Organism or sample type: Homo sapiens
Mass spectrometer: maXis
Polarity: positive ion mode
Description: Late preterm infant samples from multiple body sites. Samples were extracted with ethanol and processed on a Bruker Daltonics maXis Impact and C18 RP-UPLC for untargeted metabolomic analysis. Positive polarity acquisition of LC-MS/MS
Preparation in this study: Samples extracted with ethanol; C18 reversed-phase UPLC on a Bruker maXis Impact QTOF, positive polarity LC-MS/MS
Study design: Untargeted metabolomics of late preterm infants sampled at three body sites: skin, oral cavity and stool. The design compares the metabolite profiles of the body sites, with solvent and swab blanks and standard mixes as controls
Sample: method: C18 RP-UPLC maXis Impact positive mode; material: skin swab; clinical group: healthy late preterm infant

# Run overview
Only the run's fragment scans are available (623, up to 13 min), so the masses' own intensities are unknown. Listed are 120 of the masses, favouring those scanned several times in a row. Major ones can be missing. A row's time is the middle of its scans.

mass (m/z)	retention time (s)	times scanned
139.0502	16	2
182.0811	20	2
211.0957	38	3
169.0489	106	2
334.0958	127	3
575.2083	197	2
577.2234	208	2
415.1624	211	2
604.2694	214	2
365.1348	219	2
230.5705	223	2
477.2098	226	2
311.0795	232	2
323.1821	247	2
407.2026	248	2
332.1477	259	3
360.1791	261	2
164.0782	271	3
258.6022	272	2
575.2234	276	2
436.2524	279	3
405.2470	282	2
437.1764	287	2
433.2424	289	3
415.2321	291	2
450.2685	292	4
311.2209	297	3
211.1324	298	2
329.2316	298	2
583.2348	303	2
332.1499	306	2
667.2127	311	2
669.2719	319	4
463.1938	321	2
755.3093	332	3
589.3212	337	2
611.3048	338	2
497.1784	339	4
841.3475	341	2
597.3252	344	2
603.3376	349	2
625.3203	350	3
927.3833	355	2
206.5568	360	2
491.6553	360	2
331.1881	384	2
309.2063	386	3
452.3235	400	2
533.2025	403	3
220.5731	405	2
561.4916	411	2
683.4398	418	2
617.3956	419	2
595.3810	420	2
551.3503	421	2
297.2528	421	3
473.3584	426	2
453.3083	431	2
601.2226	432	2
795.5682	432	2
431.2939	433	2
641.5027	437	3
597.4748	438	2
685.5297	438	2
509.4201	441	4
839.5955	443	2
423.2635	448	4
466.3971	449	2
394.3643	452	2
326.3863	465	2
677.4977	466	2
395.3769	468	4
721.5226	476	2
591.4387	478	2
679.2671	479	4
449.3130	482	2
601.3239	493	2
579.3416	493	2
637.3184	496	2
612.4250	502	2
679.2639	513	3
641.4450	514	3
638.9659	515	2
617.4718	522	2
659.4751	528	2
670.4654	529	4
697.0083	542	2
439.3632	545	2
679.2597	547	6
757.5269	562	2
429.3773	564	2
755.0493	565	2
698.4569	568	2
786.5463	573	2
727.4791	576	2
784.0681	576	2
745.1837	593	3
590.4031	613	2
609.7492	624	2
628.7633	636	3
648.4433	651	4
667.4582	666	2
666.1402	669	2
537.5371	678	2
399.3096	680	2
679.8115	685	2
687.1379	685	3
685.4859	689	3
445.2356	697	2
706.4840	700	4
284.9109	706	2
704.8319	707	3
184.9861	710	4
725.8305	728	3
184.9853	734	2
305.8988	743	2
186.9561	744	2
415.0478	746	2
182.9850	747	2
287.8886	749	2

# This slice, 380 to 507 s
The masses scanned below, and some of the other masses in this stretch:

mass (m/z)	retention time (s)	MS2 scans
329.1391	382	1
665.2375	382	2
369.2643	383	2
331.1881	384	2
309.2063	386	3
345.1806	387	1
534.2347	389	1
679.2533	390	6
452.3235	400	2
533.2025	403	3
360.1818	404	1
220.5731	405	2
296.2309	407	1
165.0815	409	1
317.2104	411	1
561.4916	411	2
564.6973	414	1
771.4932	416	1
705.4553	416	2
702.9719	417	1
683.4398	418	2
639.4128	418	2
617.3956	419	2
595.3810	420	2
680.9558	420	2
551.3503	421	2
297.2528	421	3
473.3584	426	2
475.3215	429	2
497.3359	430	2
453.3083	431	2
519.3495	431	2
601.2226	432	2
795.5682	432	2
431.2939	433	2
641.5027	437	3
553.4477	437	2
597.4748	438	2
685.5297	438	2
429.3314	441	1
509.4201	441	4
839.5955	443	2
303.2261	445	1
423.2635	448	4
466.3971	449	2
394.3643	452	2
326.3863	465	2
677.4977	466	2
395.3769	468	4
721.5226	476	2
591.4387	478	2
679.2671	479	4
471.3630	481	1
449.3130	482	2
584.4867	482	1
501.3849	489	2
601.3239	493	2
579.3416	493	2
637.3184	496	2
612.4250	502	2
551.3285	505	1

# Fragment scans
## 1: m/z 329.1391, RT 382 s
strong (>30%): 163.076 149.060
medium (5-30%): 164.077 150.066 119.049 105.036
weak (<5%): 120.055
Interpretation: [M+H]+ of C19H20O5; best candidate, uncertain: 2-(2-benzoyloxyethoxy)ethyl 4-methylbenzoate, Cc1ccc(C(=O)OCCOCCOC(=O)c2ccccc2)cc1. Estimated probability 0.61. Likely class: Benzene and substituted derivatives.
Chance of each structure for C19H20O5 [M+H]+: 2-(2-benzoyloxyethoxy)ethyl 4-methylbenzoate, Cc1ccc(C(=O)OCCOCCOC(=O)c2ccccc2)cc1: 61%; none of these: 39%
Assigned peaks: 119.049 C8H7O+; 149.060 C9H9O2+; 163.076 C10H11O2+

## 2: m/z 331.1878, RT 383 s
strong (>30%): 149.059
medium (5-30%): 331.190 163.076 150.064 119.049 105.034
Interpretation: [M+Na]+ of C18H28O4; best candidate, uncertain: 2-(2-heptoxyethoxy)ethyl benzoate, CCCCCCCOCCOCCOC(=O)c1ccccc1. A better scan would help confirm this. Estimated probability 0.53.
Chance of each structure for C18H28O4 [M+Na]+: 2-(2-heptoxyethoxy)ethyl benzoate, CCCCCCCOCCOCCOC(=O)c1ccccc1: 53%; none of these: 47%
Assigned peaks: 105.034 C7H5O+; 119.049 C8H7O+; 163.076 C10H11O2+; 331.190 precursor

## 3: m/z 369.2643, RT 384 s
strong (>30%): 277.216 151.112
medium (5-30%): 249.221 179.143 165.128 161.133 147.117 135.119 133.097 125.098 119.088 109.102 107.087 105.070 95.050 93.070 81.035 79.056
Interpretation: Probably MG 18:3;O, C21H36O5, as [M+H]+. Estimated probability 0.73.
Assigned peaks: 79.056 C6H7+; 81.035 C5H5O+; 93.070 C7H9+; 95.050 C6H7O+; 105.070 C8H9+; 107.087 C8H11+; 109.102 C8H13+; 135.119 C10H15+; 147.117 C11H15+; 151.112 C10H15O+; 161.133 C12H17+; 165.128 C11H17O+; 179.143 C12H19O+; 249.221 C17H29O+; 277.216 C18H29O2+ (C3H8O3 lost)

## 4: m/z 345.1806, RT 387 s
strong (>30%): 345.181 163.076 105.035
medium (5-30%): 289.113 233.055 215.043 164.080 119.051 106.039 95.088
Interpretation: C15H31NaO5P+; most likely C15H31O5P as [M+Na]+. No structure assigned. A better scan would help confirm this. Estimated probability 0.73.
Chance of each structure for C15H31O5P [M+Na]+: butyl 3-dibutoxyphosphorylpropanoate, CCCCOC(=O)CCP(=O)(OCCCC)OCCCC: 33%; butyl 2-dibutoxyphosphorylpropanoate, CCCCOC(=O)C(C)P(=O)(OCCCC)OCCCC: 5%; none of these: 62%
Assigned peaks: 105.035 C7H5O+; 119.051 C8H7O+; 163.076 C10H11O2+; 215.043 C7H13NaO4P+; 233.055 C7H15NaO5P+; 345.181 precursor

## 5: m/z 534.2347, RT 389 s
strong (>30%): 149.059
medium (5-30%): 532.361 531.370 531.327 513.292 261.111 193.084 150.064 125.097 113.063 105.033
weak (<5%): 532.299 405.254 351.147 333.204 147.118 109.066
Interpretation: C27H36NO10+; most likely C27H32O10 as [M+NH4]+. No structure assigned. Estimated probability 0.89. Likely class: Benzene and substituted derivatives.
Chance of each structure for C27H32O10 [M+NH4]+: O=C(CCCC(=O)OCCOCCOC(=O)c1ccccc1)OCCOCCOC(=O)c1ccccc1 (in silico): 17%; CC(CC(=O)OCCOCCOC(=O)c1ccccc1)C(=O)OCCOCCOC(=O)c1ccccc1 (in silico): 3%; none of these: 80%
Assigned peaks: 105.033 C7H5O+; 109.066 C7H9O+; 125.097 C8H13O+; 147.118 C11H15+; 149.059 C9H9O2+; 261.111 C15H17O4+; 333.204 C20H29O4+

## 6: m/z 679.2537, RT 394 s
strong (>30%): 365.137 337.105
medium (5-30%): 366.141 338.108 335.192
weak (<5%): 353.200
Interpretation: Ion formula probably C38H40NaO10+. Another ion of the same compound would help confirm this. Estimated probability 0.66.
Assigned peaks: 353.200 C19H29O6+

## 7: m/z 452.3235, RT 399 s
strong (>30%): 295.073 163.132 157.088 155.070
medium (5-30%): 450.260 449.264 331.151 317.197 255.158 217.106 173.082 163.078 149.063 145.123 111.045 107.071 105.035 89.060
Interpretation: [M+NH4]+ of C22H42O8; best candidate, uncertain: Bis[2-(2-butoxyethoxy)ethyl] hexandioate, CCCCOCCOCCOC(=O)CCCCC(=O)OCCOCCOCCCC. Estimated probability 0.65.
Chance of each structure for C22H42O8 [M+NH4]+: Bis[2-(2-butoxyethoxy)ethyl] hexandioate, CCCCOCCOCCOC(=O)CCCCC(=O)OCCOCCOCCCC: 65%; bis[2-[2-(2-methylpropoxy)ethoxy]ethyl] hexanedioate, CC(C)COCCOCCOC(=O)CCCCC(=O)OCCOCCOCC(C)C: 5%; none of these: 30%
Assigned peaks: 89.060 C4H9O2+; 105.035 C7H5O+; 107.071 C4H11O3+; 111.045 C6H7O2+; 145.123 C8H17O2+; 155.070 C8H11O3+; 157.088 C8H13O3+; 163.132 C8H19O3+; 173.082 C8H13O4+; 217.106 C10H17O5+

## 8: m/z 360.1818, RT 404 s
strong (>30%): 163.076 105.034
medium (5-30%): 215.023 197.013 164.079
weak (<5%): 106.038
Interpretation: [M+NH4]+ of C20H22O5; best candidate, uncertain: Di(propylene glycol) dibenzoate, CC(COCC(C)OC(=O)c1ccccc1)OC(=O)c1ccccc1. Estimated probability 0.62. Likely class: Benzene and substituted derivatives.
Chance of each structure for C20H22O5 [M+NH4]+: Di(propylene glycol) dibenzoate, CC(COCC(C)OC(=O)c1ccccc1)OC(=O)c1ccccc1: 62%; 2-(2-benzoyloxypropoxy)propyl benzoate, CC(COC(=O)c1ccccc1)OCC(C)OC(=O)c1ccccc1: 14%; 2-(1-benzoyloxypropan-2-yloxy)propyl benzoate, CC(COC(=O)c1ccccc1)OC(C)COC(=O)c1ccccc1: 6%; 3-(3-benzoyloxypropoxy)propyl benzoate, O=C(OCCCOCCCOC(=O)c1ccccc1)c1ccccc1: 4%; none of these: 14%
Assigned peaks: 105.034 C7H5O+; 163.076 C10H11O2+

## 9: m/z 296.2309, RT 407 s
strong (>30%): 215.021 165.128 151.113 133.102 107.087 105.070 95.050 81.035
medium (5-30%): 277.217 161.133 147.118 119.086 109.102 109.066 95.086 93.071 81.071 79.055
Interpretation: Tentatively the lipid FA 18:3;O (C18H30O3, [M+H]+). The selected precursor is its M+1 isotope peak. Estimated probability 0.66.

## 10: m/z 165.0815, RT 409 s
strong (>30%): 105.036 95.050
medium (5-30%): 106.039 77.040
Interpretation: Ion formula probably C10H11O2+. The selected precursor is its M+2 isotope peak.

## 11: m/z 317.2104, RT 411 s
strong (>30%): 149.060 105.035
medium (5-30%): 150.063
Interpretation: Tentatively the lipid FA 18:3;O (C18H30O3, [M+Na]+). Another ion of the same compound would help confirm this. Estimated probability 0.61.
Assigned peaks: 105.035 C7H5O+; 149.060 C9H9O2+

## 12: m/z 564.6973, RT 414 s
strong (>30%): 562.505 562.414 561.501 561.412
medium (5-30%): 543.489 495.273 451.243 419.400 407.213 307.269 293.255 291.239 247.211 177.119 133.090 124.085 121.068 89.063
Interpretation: Unknown.

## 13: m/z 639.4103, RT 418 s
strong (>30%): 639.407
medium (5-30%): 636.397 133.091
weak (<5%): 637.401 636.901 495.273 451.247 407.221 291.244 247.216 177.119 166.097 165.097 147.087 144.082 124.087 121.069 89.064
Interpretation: Ion formula probably C33H60NaO10+. A better scan would help confirm this.

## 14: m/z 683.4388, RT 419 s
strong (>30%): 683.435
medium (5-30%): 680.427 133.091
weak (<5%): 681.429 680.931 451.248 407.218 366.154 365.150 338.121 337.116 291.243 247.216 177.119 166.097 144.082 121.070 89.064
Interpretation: Ion formula probably C35H64NaO11+. A better scan would help confirm this.

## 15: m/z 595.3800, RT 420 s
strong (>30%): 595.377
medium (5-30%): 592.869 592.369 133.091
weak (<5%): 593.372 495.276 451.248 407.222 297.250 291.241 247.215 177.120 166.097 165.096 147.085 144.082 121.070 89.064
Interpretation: Ion formula probably C31H56NaO9+. A better scan would help confirm this.

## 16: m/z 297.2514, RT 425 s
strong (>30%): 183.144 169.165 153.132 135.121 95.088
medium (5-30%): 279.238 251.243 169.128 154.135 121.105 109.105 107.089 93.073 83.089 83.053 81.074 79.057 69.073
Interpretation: Not annotated.

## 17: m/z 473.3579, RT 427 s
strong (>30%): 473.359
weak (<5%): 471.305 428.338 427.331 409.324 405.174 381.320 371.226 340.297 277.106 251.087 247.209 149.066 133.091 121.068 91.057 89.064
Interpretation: Ion formula probably C30H49O4+. A better scan would help confirm this.

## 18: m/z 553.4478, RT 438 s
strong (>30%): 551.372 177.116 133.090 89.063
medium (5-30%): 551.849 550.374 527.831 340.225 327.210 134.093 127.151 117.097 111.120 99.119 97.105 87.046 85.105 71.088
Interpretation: Ion formula probably C28H61N2O8+. Another ion of the same compound would help confirm this. Some main peaks are unassigned, so the spectrum may be mixed.

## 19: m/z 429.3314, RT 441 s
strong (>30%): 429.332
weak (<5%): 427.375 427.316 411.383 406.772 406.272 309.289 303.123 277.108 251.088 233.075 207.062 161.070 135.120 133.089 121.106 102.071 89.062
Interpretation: Ion formula probably C23H45N2O5+. Another ion of the same compound would help confirm this.

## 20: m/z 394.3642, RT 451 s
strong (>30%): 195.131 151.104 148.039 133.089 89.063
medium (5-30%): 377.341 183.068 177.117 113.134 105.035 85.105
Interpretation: Neutral losses: NH3 to 377.341. Fragments with one fitting formula: 113.134 C8H17+.

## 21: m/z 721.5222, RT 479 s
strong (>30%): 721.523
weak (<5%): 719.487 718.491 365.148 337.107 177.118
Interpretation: Ion formula probably C40H74NaO9+. Another ion of the same compound would help confirm this.

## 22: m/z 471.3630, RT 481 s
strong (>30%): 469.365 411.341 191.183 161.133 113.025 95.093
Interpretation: Ion formula probably C29H47N2O3+. A better scan would help confirm this. Estimated probability 0.80.
Assigned peaks: 113.025 C5H5O3+; 161.133 C12H17+; 411.341 C27H43N2O+ (C2H4O2 lost)

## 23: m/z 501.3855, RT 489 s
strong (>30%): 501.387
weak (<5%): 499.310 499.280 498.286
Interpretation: Ion formula probably C30H54NaO4+. Another ion of the same compound would help confirm this.

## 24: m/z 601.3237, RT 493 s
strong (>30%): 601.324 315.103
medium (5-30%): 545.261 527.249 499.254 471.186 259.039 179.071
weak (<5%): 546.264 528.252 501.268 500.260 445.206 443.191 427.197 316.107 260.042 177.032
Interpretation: Tentative formulas, best first: C30H49O12+ 0.33. Neutral losses: C4H8 to 545.261.

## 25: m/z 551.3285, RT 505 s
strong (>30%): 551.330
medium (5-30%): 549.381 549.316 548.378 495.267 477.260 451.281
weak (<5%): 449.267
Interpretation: C33H44FN2O4+; most likely C33H43FN2O4 as [M+H]+. No structure assigned. A better scan would help confirm this. Estimated probability 0.71.
Chance of each structure for C33H43FN2O4 [M+H]+: Cc1nc2c(cc(C3CCC(C)(C)CC3)n2C)c(-c2cc(F)c3c(c2C)CCCO3)c1C(OC(C)(C)C)C(=O)O: 27%; none of these: 73%
Assigned peaks: 449.267 C29H37O4+; 477.260 C29H34FN2O3+ (C4H10O lost); 495.267 C29H36FN2O4+ (C4H8 lost); 551.330 precursor

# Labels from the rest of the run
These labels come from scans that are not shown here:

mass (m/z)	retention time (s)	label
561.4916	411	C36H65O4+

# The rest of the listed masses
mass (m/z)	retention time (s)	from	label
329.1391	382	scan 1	tentatively 2-(2-benzoyloxyethoxy)ethyl 4-methylbenzoate, C19H20O5 [M+H]+, usually a lab contaminant
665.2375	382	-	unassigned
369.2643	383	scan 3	likely MG 18:3;O, C21H36O5 [M+H]+
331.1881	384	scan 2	tentatively 2-(2-heptoxyethoxy)ethyl benzoate, C18H28O4 [M+Na]+, usually a lab contaminant
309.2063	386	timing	probably [M+H]+ of the molecule that gives 331.1881 (tentatively 2-(2-heptoxyethoxy)ethyl benzoate), usually a lab contaminant
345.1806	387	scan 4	probably C15H31O5P [M+Na]+
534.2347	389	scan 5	probably C27H32O10 [M+NH4]+
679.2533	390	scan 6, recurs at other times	tentatively C38H40NaO10+ (perhaps background, or a peak's tail)
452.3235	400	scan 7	tentatively Bis[2-(2-butoxyethoxy)ethyl] hexandioate, C22H42O8 [M+NH4]+, usually a lab contaminant
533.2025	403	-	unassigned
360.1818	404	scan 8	tentatively Di(propylene glycol) dibenzoate, C20H22O5 [M+NH4]+, usually a lab contaminant
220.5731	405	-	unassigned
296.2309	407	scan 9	perhaps an isotope peak of C18H31O3+
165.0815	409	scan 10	perhaps an isotope peak of C10H11O2+
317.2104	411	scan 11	tentatively FA 18:3;O, C18H30O3 [M+Na]+
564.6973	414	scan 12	unassigned
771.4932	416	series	probably an ethoxylated polymer, in a series 44.026 Da apart in neutral mass
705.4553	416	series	probably an ethoxylated polymer, in a series 44.026 Da apart in neutral mass
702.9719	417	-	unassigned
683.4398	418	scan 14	tentatively C35H64NaO11+, in a PEG-type series, so probably a contaminant
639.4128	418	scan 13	tentatively C33H60NaO10+
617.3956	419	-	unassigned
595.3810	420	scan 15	tentatively C31H56NaO9+
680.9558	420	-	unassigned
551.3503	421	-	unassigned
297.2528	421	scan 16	unassigned
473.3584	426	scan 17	tentatively C30H49O4+
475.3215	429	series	probably an ethoxylated polymer, in a series 44.026 Da apart in neutral mass
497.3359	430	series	probably an ethoxylated polymer, in a series 44.026 Da apart in neutral mass
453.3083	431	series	probably an ethoxylated polymer, in a series 44.026 Da apart in neutral mass
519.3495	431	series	probably an ethoxylated polymer, in a series 44.026 Da apart in neutral mass
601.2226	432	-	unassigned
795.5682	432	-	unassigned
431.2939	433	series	probably an ethoxylated polymer, in a series 44.026 Da apart in neutral mass
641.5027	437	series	probably an ethoxylated polymer, in a series 44.026 Da apart in neutral mass
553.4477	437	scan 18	tentatively C28H61N2O8+ (the spectrum may be mixed)
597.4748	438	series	probably an ethoxylated polymer, in a series 44.026 Da apart in neutral mass
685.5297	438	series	probably an ethoxylated polymer, in a series 44.026 Da apart in neutral mass
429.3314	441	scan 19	tentatively C23H45N2O5+
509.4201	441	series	probably an ethoxylated polymer, in a series 44.026 Da apart in neutral mass
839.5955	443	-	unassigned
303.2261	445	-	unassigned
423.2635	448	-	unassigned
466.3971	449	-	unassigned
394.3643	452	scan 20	unassigned
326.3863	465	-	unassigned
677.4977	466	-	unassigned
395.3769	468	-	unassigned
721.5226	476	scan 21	tentatively C40H74NaO9+
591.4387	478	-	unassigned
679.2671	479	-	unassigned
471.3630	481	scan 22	tentatively C29H47N2O3+
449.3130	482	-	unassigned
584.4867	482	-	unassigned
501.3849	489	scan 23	tentatively C30H54NaO4+
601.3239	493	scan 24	unassigned
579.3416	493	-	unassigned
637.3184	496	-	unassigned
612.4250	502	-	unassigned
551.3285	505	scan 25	probably C33H43FN2O4 [M+H]+

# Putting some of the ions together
- At 384 s, 2 masses probably come from one molecule, tentatively 2-(2-heptoxyethoxy)ethyl benzoate (C18H28O4), usually a lab contaminant: 331.1881 [M+Na]+ and 309.2063 [M+H]+.